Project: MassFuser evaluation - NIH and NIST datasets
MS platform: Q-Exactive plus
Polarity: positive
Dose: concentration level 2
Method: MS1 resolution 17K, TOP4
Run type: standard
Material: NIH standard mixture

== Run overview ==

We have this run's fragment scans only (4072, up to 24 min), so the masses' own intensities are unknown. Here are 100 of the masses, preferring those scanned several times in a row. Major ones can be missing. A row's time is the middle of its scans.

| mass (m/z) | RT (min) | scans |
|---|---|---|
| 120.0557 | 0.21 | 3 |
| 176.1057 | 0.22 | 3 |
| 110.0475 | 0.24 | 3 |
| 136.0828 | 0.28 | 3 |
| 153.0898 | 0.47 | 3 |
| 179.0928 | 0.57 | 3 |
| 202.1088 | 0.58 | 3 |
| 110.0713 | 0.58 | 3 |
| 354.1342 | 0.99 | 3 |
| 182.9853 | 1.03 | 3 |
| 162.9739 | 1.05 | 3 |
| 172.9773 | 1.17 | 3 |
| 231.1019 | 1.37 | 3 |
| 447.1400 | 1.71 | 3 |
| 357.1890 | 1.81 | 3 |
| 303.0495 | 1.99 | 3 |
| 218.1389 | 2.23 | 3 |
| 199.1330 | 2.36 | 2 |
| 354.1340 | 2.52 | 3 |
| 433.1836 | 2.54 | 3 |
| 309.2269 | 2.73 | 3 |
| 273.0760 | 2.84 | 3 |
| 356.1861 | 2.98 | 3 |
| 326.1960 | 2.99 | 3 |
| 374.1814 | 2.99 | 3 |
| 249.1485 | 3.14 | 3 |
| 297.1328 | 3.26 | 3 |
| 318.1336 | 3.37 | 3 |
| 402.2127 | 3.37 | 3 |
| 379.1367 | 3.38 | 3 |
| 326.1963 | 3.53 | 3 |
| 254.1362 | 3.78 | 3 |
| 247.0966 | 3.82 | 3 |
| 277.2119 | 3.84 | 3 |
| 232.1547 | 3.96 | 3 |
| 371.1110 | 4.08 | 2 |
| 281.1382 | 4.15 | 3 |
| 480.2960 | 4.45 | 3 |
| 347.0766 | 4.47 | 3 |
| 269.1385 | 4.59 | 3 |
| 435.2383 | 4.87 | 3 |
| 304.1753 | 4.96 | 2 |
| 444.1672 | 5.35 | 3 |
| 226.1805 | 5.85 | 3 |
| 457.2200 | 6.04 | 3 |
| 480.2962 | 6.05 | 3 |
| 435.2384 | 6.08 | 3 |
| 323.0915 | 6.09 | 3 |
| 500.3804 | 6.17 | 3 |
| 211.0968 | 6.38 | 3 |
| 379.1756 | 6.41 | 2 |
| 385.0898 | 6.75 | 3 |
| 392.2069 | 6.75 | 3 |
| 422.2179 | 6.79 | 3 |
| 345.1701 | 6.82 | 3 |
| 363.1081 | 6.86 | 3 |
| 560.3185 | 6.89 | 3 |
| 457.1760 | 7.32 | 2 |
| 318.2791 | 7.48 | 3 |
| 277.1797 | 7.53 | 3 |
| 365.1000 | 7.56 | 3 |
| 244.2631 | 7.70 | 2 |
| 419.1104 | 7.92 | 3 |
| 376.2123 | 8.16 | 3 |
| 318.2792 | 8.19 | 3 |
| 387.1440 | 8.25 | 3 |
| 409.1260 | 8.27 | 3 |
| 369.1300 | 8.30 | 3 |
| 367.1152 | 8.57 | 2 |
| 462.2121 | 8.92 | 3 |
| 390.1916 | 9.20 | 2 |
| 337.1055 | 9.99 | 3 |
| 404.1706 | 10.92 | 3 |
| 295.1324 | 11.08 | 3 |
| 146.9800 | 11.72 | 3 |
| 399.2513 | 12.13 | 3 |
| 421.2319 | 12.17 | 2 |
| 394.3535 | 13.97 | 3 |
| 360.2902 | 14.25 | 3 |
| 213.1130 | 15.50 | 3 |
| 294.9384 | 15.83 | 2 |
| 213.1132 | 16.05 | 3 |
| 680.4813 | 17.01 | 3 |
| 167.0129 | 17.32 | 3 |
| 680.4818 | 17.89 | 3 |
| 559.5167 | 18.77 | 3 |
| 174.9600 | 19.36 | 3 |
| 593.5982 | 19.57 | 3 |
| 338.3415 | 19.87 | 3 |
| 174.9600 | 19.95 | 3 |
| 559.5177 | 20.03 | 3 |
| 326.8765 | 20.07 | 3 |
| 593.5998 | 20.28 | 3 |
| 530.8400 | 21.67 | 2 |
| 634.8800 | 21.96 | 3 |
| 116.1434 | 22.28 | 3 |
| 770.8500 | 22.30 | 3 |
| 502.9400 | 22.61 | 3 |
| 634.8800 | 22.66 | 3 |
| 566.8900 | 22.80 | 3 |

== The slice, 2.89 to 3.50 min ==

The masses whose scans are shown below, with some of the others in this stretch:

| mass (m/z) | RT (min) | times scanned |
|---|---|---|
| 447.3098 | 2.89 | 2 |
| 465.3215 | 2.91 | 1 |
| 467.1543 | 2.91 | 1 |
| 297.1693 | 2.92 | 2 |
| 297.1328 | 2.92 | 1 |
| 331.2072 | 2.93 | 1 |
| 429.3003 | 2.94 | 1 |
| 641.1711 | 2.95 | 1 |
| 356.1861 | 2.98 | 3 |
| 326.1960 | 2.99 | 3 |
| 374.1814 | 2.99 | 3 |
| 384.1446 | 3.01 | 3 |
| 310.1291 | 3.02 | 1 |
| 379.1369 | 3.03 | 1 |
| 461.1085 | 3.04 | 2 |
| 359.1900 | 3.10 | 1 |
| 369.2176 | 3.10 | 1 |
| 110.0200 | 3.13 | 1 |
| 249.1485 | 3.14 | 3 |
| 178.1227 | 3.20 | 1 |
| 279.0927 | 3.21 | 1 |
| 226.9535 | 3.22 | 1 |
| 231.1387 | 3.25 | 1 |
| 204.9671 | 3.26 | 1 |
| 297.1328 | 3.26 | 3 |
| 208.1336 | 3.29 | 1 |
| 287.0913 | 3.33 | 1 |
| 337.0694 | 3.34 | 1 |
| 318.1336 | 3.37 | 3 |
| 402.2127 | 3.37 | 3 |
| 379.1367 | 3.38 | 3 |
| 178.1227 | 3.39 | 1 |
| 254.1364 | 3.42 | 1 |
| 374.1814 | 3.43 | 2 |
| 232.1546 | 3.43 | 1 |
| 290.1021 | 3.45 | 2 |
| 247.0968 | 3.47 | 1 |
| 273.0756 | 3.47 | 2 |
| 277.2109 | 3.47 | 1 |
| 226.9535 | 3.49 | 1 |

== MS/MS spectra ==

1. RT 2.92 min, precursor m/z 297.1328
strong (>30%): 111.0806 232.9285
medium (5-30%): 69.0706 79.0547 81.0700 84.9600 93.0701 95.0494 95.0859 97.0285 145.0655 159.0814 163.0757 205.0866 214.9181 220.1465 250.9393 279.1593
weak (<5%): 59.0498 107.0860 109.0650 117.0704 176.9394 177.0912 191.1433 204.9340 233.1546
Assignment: Tentative composition C15H21O6+.
Fragment ions:
- m/z 59.0498 C3H7O+
- m/z 69.0706 C5H9+
- m/z 79.0547 C6H7+
- m/z 81.0700 C6H9+
- m/z 93.0701 C7H9+
- m/z 95.0494 C6H7O+
- m/z 95.0859 C7H11+
- m/z 97.0285 C5H5O2+
- m/z 107.0860 C8H11+ loss of C7H10O6
- m/z 109.0650 C7H9O+ loss of C8H12O5
- m/z 111.0806 C7H11O+ loss of C8H10O5
- m/z 117.0704 C9H9+ loss of C6H12O6
- m/z 145.0655 C10H9O+ loss of C5H12O5
- m/z 159.0814 C11H11O+ loss of C4H10O5
- m/z 163.0757 C10H11O2+ loss of C5H10O4
- m/z 177.0912 C11H13O2+ loss of C4H8O4
- m/z 191.1433 C13H19O+ loss of C2H2O5
- m/z 205.0866 C12H13O3+ loss of C3H8O3

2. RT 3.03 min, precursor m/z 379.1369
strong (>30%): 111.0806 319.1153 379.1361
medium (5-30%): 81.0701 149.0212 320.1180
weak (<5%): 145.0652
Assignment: Likely COC(C=CC(OC(C)=O)C(C)OC(C)=O)C(O)C1CC=CC(=O)O1 (C17H24O8, [M+Na]+).
Fragment ions:
- m/z 81.0701 C6H9+
- m/z 111.0806 C7H11O+
- m/z 145.0652 C10H9O+
- m/z 149.0212 C6H6NaO3+
- m/z 319.1153 C15H20NaO6+ loss of C2H4O2
- m/z 379.1361 C17H24NaO8+ (precursor)
Candidates for C17H24O8 [M+Na]+, with the chance of each:
- COC(C=CC(OC(C)=O)C(C)OC(C)=O)C(O)C1CC=CC(=O)O1: 0.84
- other: 0.16

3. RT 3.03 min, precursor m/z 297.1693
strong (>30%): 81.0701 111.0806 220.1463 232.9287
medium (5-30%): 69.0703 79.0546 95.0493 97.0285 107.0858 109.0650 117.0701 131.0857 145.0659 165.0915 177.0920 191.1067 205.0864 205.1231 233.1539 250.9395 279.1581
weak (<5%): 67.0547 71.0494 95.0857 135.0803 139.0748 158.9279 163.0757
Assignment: Tentative composition C16H25O5+.
Fragment ions:
- m/z 67.0547 C5H7+
- m/z 69.0703 C5H9+
- m/z 71.0494 C4H7O+
- m/z 79.0546 C6H7+
- m/z 81.0701 C6H9+
- m/z 95.0493 C6H7O+
- m/z 95.0857 C7H11+
- m/z 97.0285 C5H5O2+
- m/z 107.0858 C8H11+ loss of C8H14O5
- m/z 109.0650 C7H9O+ loss of C9H16O4
- m/z 111.0806 C7H11O+ loss of C9H14O4
- m/z 117.0701 C9H9+ loss of C7H16O5
- m/z 131.0857 C10H11+ loss of C6H14O5
- m/z 135.0803 C9H11O+ loss of C7H14O4
- m/z 139.0748 C8H11O2+ loss of C8H14O3
- m/z 163.0757 C10H11O2+ loss of C6H14O3
- m/z 165.0915 C10H13O2+ loss of C6H12O3
- m/z 177.0920 C11H13O2+ loss of C5H12O3
- m/z 191.1067 C12H15O2+ loss of C4H10O3
- m/z 205.1231 C13H17O2+ loss of C3H8O3
- m/z 220.1463 C14H20O2+•
- m/z 233.1539 C15H21O2+ loss of CH2O2 + H2O
- m/z 279.1581 C16H23O4+ loss of H2O

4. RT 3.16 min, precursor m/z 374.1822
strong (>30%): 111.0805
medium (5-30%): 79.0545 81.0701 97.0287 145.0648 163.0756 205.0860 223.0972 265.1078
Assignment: Elutes with scan 2, and together they fit one molecule, C17H24O8, as [M+Na]+ there and [M+NH4]+ here. Without that clue: Level 3: C17H24O8 | [M+NH4]+ | [(E)-3-acetyloxy-7-hydroxy-6-methoxy-7-(6-oxo-2,3-dihydropyran-2-yl)hept-4-en-2-yl] acetate or isomer | COC(C=CC(OC(C)=O)C(C)OC(C)=O)C(O)C1CC=CC(=O)O1. (Organic acids and derivatives / Carboxylic acids and derivatives).
Fragment ions:
- m/z 79.0545 C6H7+
- m/z 81.0701 C6H9+
- m/z 97.0287 C5H5O2+
- m/z 111.0805 C7H11O+
- m/z 145.0648 C10H9O+
- m/z 163.0756 C10H11O2+
- m/z 205.0860 C12H13O3+
- m/z 223.0972 C12H15O4+ loss of C5H13NO4
- m/z 265.1078 C14H17O5+

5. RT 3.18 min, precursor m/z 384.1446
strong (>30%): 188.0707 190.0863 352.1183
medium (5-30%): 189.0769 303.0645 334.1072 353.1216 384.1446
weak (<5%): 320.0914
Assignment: [M+H]+, C21H21NO6, c1c2c(cc3c1C1OC(OC)c4c(ccc5c4OCO5)C1N(C)CC3)OCO2, Rhoeadine [level 2]. Belongs to Rhoeadine alkaloids.
Fragment ions:
- m/z 188.0707 C11H10NO2+ loss of C10H12O4
- m/z 190.0863 C11H12NO2+ loss of C10H10O4
- m/z 303.0645 C19H11O4+
- m/z 320.0914 C19H14NO4+
- m/z 334.1072 C20H16NO4+
- m/z 352.1183 C20H18NO5+ loss of CH4O
- m/z 384.1446 C21H22NO6+ (precursor)

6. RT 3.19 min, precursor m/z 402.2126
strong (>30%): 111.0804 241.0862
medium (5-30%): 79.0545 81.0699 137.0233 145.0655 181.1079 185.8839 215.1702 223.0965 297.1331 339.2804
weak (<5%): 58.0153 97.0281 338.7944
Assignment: C19H32NO8+; most likely C19H28O8 as [M+NH4]+. No structure assigned. Class: Carboxylic acids and derivatives.
Fragment ions:
- m/z 79.0545 C6H7+
- m/z 81.0699 C6H9+
- m/z 97.0281 C5H5O2+
- m/z 111.0804 C7H11O+
- m/z 137.0233 C7H5O3+
- m/z 145.0655 C10H9O+
- m/z 181.1079 C7H17O5+
- m/z 223.0965 C12H15O4+ loss of C7H17NO4
- m/z 297.1331 C15H21O6+ loss of C4H11NO2
Candidates for C19H28O8 [M+NH4]+, with the chance of each:
- CCCC(=O)OC(C=CC(OC)C(O)C1CC=CC(=O)O1)C(C)OC(C)=O (in silico): 0.17
- CCCC(=O)OC(C)C(C=CC(OC)C(O)C1CC=CC(=O)O1)OC(C)=O (in silico): 0.03
- other: 0.80

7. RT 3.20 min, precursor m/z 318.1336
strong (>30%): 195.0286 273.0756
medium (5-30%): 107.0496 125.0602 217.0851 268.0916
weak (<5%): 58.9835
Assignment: The ion is C17H20NO5+.
Fragment ions:
- m/z 107.0496 C7H7O+
- m/z 125.0602 C7H9O2+ loss of C10H11NO3
- m/z 195.0286 C9H7O5+ loss of C8H13N
- m/z 217.0851 C13H13O3+ loss of C4H7NO2
- m/z 273.0756 C15H13O5+ loss of C2H7N

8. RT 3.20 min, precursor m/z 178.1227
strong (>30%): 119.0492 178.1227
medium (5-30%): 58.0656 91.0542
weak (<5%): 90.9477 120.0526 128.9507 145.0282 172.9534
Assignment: The ion is C11H16NO+.
Fragment ions:
- m/z 58.0656 C3H8N+ loss of C8H8O
- m/z 91.0542 C7H7+ loss of C4H9NO
- m/z 119.0492 C8H7O+ loss of C3H9N
- m/z 178.1227 C11H16NO+ (precursor)
Candidates for C11H16NO [M]+, with the chance of each:
- (3-formylphenyl)methyl-trimethylazanium, C[N+](C)(C)Cc1cccc(C=O)c1: 0.34
- (2-formylphenyl)methyl-trimethylazanium, C[N+](C)(C)Cc1ccccc1C=O: 0.27
- trimethyl(phenacyl)azanium, C[N+](C)(C)CC(=O)c1ccccc1: 0.16
- (4-formylphenyl)methyl-trimethylazanium, C[N+](C)(C)Cc1ccc(C=O)cc1: 0.04
- other: 0.19

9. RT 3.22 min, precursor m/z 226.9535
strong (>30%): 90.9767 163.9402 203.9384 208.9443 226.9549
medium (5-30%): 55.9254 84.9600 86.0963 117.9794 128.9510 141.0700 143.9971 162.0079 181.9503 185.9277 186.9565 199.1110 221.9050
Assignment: Reads as salt cluster ion.

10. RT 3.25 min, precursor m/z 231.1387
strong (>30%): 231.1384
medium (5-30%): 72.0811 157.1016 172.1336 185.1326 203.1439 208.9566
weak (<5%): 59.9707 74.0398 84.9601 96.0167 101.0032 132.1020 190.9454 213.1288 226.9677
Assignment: Tentative composition C15H19O2+.

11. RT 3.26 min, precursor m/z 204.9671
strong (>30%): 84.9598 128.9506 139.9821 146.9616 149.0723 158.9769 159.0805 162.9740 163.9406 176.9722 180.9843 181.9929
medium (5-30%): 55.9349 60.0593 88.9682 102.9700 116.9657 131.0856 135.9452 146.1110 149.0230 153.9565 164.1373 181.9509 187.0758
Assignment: Reads as inorganic or metal-containing ion.

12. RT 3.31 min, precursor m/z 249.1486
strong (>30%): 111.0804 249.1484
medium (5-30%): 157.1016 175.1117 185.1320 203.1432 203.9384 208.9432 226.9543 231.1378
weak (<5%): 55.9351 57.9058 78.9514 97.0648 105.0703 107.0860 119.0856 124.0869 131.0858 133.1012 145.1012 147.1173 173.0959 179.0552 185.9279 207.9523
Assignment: C15H21O3+; most likely C15H20O3 as [M+H]+. No structure assigned.
Fragment ions:
- m/z 97.0648 C6H9O+ loss of C9H12O2
- m/z 105.0703 C8H9+ loss of C7H12O3
- m/z 107.0860 C8H11+ loss of C7H10O3
- m/z 111.0804 C7H11O+ loss of C8H10O2
- m/z 119.0856 C9H11+ loss of C6H10O3
- m/z 131.0858 C10H11+ loss of C5H10O3
- m/z 133.1012 C10H13+ loss of C5H8O3
- m/z 145.1012 C11H13+ loss of C4H8O3
- m/z 147.1173 C11H15+ loss of C4H6O3
- m/z 157.1016 C12H13+ loss of C3H8O3
- m/z 173.0959 C12H13O+ loss of C3H8O2
- m/z 175.1117 C12H15O+ loss of C3H6O2
- m/z 185.1320 C14H17+ loss of CH2O2 + H2O
- m/z 203.1432 C14H19O+ loss of CH2O2
- m/z 231.1378 C15H19O2+ loss of H2O
- m/z 249.1484 C15H21O3+ (precursor)

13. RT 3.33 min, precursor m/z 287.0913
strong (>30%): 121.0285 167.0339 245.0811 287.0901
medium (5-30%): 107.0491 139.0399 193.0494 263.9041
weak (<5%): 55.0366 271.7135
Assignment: C16H15O5+; most likely C16H14O5 as [M+H]+. No structure assigned.
Fragment ions:
- m/z 107.0491 C7H7O+ loss of C9H8O4
- m/z 121.0285 C7H5O2+ loss of C9H10O3
- m/z 139.0399 C7H7O3+ loss of C9H8O2
- m/z 167.0339 C8H7O4+ loss of C8H8O
- m/z 193.0494 C10H9O4+ loss of C6H6O
- m/z 245.0811 C14H13O4+ loss of C2H2O
- m/z 287.0901 C16H15O5+ (precursor)

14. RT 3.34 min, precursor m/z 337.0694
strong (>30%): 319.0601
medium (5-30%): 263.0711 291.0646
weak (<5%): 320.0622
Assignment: C19H13O6+; most likely C19H12O6 as [M+H]+. No structure assigned.
Fragment ions:
- m/z 263.0711 C17H11O3+ loss of C2H2O3
- m/z 291.0646 C18H11O4+ loss of CH2O2
- m/z 319.0601 C19H11O5+ loss of H2O
Candidates for C19H12O6 [M+H]+, with the chance of each:
- O=C1c2c(O)cccc2C(O)C12Oc1ccc3cccc(O)c3c1O2: 0.10
- other: 0.90

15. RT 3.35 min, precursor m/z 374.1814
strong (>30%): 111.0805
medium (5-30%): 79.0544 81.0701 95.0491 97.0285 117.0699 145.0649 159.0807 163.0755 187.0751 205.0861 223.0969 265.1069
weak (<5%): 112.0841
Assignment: [M+NH4]+, C17H24O8, O(C(C)=O)C(C)C(C=CC(OC)C(O)C1CC=CC(=O)O1)OC(C)=O, [(E)-3-acetyloxy-7-hydroxy-6-methoxy-7-(6-oxo-2,3-dihydropyran-2-yl)hept-4-en-2-yl] acetate [level 2]. Belongs to Carboxylic acids and derivatives.
Fragment ions:
- m/z 79.0544 C6H7+
- m/z 81.0701 C6H9+
- m/z 95.0491 C6H7O+
- m/z 97.0285 C5H5O2+ (*C1CC=CC(=O)O1)
- m/z 111.0805 C7H11O+
- m/z 117.0699 C9H9+
- m/z 145.0649 C10H9O+
- m/z 159.0807 C11H11O+
- m/z 163.0755 C10H11O2+
- m/z 187.0751 C12H11O2+
- m/z 205.0861 C12H13O3+
- m/z 223.0969 C12H15O4+ loss of C5H13NO4
- m/z 265.1069 C14H17O5+

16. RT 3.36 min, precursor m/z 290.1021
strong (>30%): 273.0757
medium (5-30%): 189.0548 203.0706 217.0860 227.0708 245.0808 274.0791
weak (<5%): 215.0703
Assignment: C15H16NO5+; most likely C15H12O5 as [M+NH4]+. No structure assigned. Class: Coumarins and derivatives.
Fragment ions:
- m/z 189.0548 C11H9O3+ loss of C4H7NO2
- m/z 203.0706 C12H11O3+ loss of C3H5NO2
- m/z 215.0703 C13H11O3+ loss of C2H5NO2
- m/z 217.0860 C13H13O3+ loss of C2H3NO2
- m/z 227.0708 C14H11O3+ loss of CH5NO2
- m/z 245.0808 C14H13O4+ loss of CH3NO
- m/z 273.0757 C15H13O5+ loss of NH3
Candidates for C15H12O5 [M+NH4]+, with the chance of each:
- 7-methoxy-8-(3-methyl-5-oxo-2H-furan-4-yl)chromen-2-one, COc1ccc2ccc(=O)oc2c1C1=C(C)COC1=O: 0.39
- 7-methoxy-8-(4-methyl-5-oxo-2H-furan-3-yl)chromen-2-one, COc1ccc2ccc(=O)oc2c1C1=C(C)C(=O)OC1: 0.18
- 7-methoxy-6-(4-methyl-5-oxo-2H-furan-2-yl)chromen-2-one, COc1cc2oc(=O)ccc2cc1C1C=C(C)C(=O)O1: 0.04
- other: 0.39

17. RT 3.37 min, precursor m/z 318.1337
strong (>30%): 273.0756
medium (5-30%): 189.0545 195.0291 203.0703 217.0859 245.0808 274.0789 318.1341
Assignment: The ion is C17H20NO5+.
Fragment ions:
- m/z 189.0545 C11H9O3+ loss of C6H11NO2
- m/z 195.0291 C9H7O5+ loss of C8H13N
- m/z 203.0703 C12H11O3+ loss of C5H9NO2
- m/z 217.0859 C13H13O3+ loss of C4H7NO2
- m/z 245.0808 C14H13O4+ loss of C3H7NO
- m/z 273.0756 C15H13O5+ loss of C2H7N
- m/z 318.1341 C17H20NO5+ (precursor)

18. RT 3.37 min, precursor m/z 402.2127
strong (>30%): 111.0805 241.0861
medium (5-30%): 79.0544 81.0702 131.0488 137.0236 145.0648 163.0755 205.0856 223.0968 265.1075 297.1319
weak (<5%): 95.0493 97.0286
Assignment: C19H32NO8+; most likely C19H28O8 as [M+NH4]+. No structure assigned. Class: Carboxylic acids and derivatives.
Fragment ions:
- m/z 79.0544 C6H7+
- m/z 81.0702 C6H9+
- m/z 95.0493 C6H7O+
- m/z 97.0286 C5H5O2+
- m/z 111.0805 C7H11O+
- m/z 131.0488 C9H7O+
- m/z 137.0236 C7H5O3+
- m/z 145.0648 C10H9O+
- m/z 163.0755 C10H11O2+
- m/z 205.0856 C12H13O3+
- m/z 223.0968 C12H15O4+ loss of C7H17NO4
- m/z 297.1319 C15H21O6+ loss of C4H11NO2
Candidates for C19H28O8 [M+NH4]+, with the chance of each:
- CCCC(=O)OC(C=CC(OC)C(O)C1CC=CC(=O)O1)C(C)OC(C)=O (in silico): 0.17
- CCCC(=O)OC(C)C(C=CC(OC)C(O)C1CC=CC(=O)O1)OC(C)=O (in silico): 0.03
- other: 0.80

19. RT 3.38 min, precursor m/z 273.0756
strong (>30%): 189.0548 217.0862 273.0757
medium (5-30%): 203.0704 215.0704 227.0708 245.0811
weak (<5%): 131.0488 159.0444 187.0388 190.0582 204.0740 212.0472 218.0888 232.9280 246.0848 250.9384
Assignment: Appears at about the same time as scan 16, and the two masses fit one molecule, C15H12O5, as [M+NH4]+ there and [M+H]+ here. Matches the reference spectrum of 7-methoxy-8-(3-methyl-5-oxo-2H-furan-4-yl)chromen-2-one. Formula C15H12O5, ion [M+H]+, structure O(C)c1ccc2ccc(=O)oc2c1C1=C(C)COC1=O. No standard was run, so an isomer is possible. Class: Phenylpropanoids and polyketides / Coumarins and derivatives.
Fragment ions:
- m/z 131.0488 C9H7O+ loss of C6H6O4
- m/z 159.0444 C10H7O2+ loss of C5H6O3
- m/z 187.0388 C11H7O3+ loss of C4H6O2
- m/z 189.0548 C11H9O3+ loss of C4H4O2
- m/z 203.0704 C12H11O3+ loss of C3H2O2
- m/z 215.0704 C13H11O3+ loss of C2H2O2
- m/z 217.0862 C13H13O3+ loss of C2O2
- m/z 227.0708 C14H11O3+ loss of CH2O2
- m/z 245.0811 C14H13O4+ loss of CO
- m/z 273.0757 C15H13O5+ (precursor)

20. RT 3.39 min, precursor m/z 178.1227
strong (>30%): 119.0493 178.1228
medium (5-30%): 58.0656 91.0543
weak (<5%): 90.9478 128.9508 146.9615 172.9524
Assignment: The ion is C11H16NO+. Class: Benzene and substituted derivatives.
Fragment ions:
- m/z 58.0656 C3H8N+ loss of C8H8O
- m/z 91.0543 C7H7+ loss of C4H9NO
- m/z 119.0493 C8H7O+ loss of C3H9N
- m/z 178.1228 C11H16NO+ (precursor)
Candidates for C11H16NO [M]+, with the chance of each:
- (3-formylphenyl)methyl-trimethylazanium, C[N+](C)(C)Cc1cccc(C=O)c1: 0.18
- (2-formylphenyl)methyl-trimethylazanium, C[N+](C)(C)Cc1ccccc1C=O: 0.18
- trimethyl(phenacyl)azanium, C[N+](C)(C)CC(=O)c1ccccc1: 0.16
- (4-formylphenyl)methyl-trimethylazanium, C[N+](C)(C)Cc1ccc(C=O)cc1: 0.04
- other: 0.44

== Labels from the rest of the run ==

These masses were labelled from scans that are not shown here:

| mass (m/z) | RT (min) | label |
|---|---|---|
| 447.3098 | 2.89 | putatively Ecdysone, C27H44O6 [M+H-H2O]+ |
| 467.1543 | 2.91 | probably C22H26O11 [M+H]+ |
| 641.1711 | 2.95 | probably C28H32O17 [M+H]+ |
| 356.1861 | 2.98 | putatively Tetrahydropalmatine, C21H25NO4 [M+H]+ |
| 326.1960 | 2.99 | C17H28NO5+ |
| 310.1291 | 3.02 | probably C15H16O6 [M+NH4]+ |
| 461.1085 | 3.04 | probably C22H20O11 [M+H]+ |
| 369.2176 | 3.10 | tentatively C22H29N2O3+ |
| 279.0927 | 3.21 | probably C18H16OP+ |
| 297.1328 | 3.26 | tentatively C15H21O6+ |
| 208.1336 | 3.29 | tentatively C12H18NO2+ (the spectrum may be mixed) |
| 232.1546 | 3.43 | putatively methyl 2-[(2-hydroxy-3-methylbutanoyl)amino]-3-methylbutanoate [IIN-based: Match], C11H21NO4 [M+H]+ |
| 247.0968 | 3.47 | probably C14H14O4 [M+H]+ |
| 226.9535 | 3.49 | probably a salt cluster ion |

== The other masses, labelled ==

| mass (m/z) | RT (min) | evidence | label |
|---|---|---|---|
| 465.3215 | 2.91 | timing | probably [M+H]+ of the molecule that gives 447.3098 (putatively Ecdysone) |
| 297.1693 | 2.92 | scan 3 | tentatively C16H25O5+ |
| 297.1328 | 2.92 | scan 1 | tentatively C15H21O6+ |
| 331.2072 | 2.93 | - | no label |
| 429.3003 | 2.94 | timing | probably [M+H-2H2O]+ of the molecule that gives 447.3098 (putatively Ecdysone) |
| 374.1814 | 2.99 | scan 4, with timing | tentatively [(E)-3-acetyloxy-7-hydroxy-6-methoxy-7-(6-oxo-2,3-dihydropyran-2-yl)hept-4-en-2-yl] acetate or an isomer, C17H24O8 [M+NH4]+, though it may just be [M+NH4]+ of the molecule that gives 379.1369 (C17H24O8) |
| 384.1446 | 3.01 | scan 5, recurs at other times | putatively Rhoeadine, C21H21NO6 [M+H]+ (perhaps background, or a peak's tail) |
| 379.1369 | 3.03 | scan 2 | likely COC(C=CC(OC(C)=O)C(C)OC(C)=O)C(O)C1CC=CC(=O)O1, C17H24O8 [M+Na]+ |
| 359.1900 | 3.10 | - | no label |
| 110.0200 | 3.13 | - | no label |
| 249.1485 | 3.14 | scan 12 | probably C15H20O3 [M+H]+ |
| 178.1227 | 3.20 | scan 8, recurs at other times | C11H16NO+ (perhaps background, or a peak's tail) |
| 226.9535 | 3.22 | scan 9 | probably a salt cluster ion |
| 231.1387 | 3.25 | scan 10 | tentatively C15H19O2+ |
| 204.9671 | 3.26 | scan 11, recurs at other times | probably an inorganic or metal-containing ion (perhaps background, or a peak's tail) |
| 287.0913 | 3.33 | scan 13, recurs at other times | probably C16H14O5 [M+H]+ (perhaps background, or a peak's tail) |
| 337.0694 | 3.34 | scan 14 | probably C19H12O6 [M+H]+ |
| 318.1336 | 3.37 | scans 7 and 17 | C17H20NO5+ |
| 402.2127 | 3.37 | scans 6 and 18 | probably C19H28O8 [M+NH4]+ |
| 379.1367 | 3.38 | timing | probably [M+Na]+ of the molecule that gives 374.1814 (C17H24O8) |
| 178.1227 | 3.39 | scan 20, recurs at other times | C11H16NO+ (perhaps background, or a peak's tail) |
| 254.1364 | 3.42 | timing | probably [M+Na]+ of the molecule that gives 232.1546 (C11H21NO4) |
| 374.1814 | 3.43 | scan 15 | putatively [(E)-3-acetyloxy-7-hydroxy-6-methoxy-7-(6-oxo-2,3-dihydropyran-2-yl)hept-4-en-2-yl] acetate, C17H24O8 [M+NH4]+ |
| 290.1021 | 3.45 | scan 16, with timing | probably [M+NH4]+ of the molecule that gives 273.0756 (C15H12O5) |
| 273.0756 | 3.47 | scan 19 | putatively 7-methoxy-8-(3-methyl-5-oxo-2H-furan-4-yl)chromen-2-one, C15H12O5 [M+H]+ |
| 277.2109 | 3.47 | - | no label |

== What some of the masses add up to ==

- At 2.89 min, 3 masses probably come from one molecule, putatively Ecdysone (C27H44O6): 447.3098 [M+H-H2O]+, 465.3215 [M+H]+ and 429.3003 [M+H-2H2O]+.
- At 3.43 min, 2 masses probably come from one molecule, putatively [(E)-3-acetyloxy-7-hydroxy-6-methoxy-7-(6-oxo-2,3-dihydropyran-2-yl)hept-4-en-2-yl] acetate (C17H24O8): 374.1814 [M+NH4]+ and 379.1367 [M+Na]+.
- At 3.43 min, 2 masses probably come from one molecule, putatively methyl 2-[(2-hydroxy-3-methylbutanoyl)amino]-3-methylbutanoate [IIN-based: Match] (C11H21NO4): 232.1546 [M+H]+ and 254.1364 [M+Na]+.
- At 3.47 min, 2 masses probably come from one molecule, putatively 7-methoxy-8-(3-methyl-5-oxo-2H-furan-4-yl)chromen-2-one (C15H12O5): 273.0756 [M+H]+ and 290.1021 [M+NH4]+.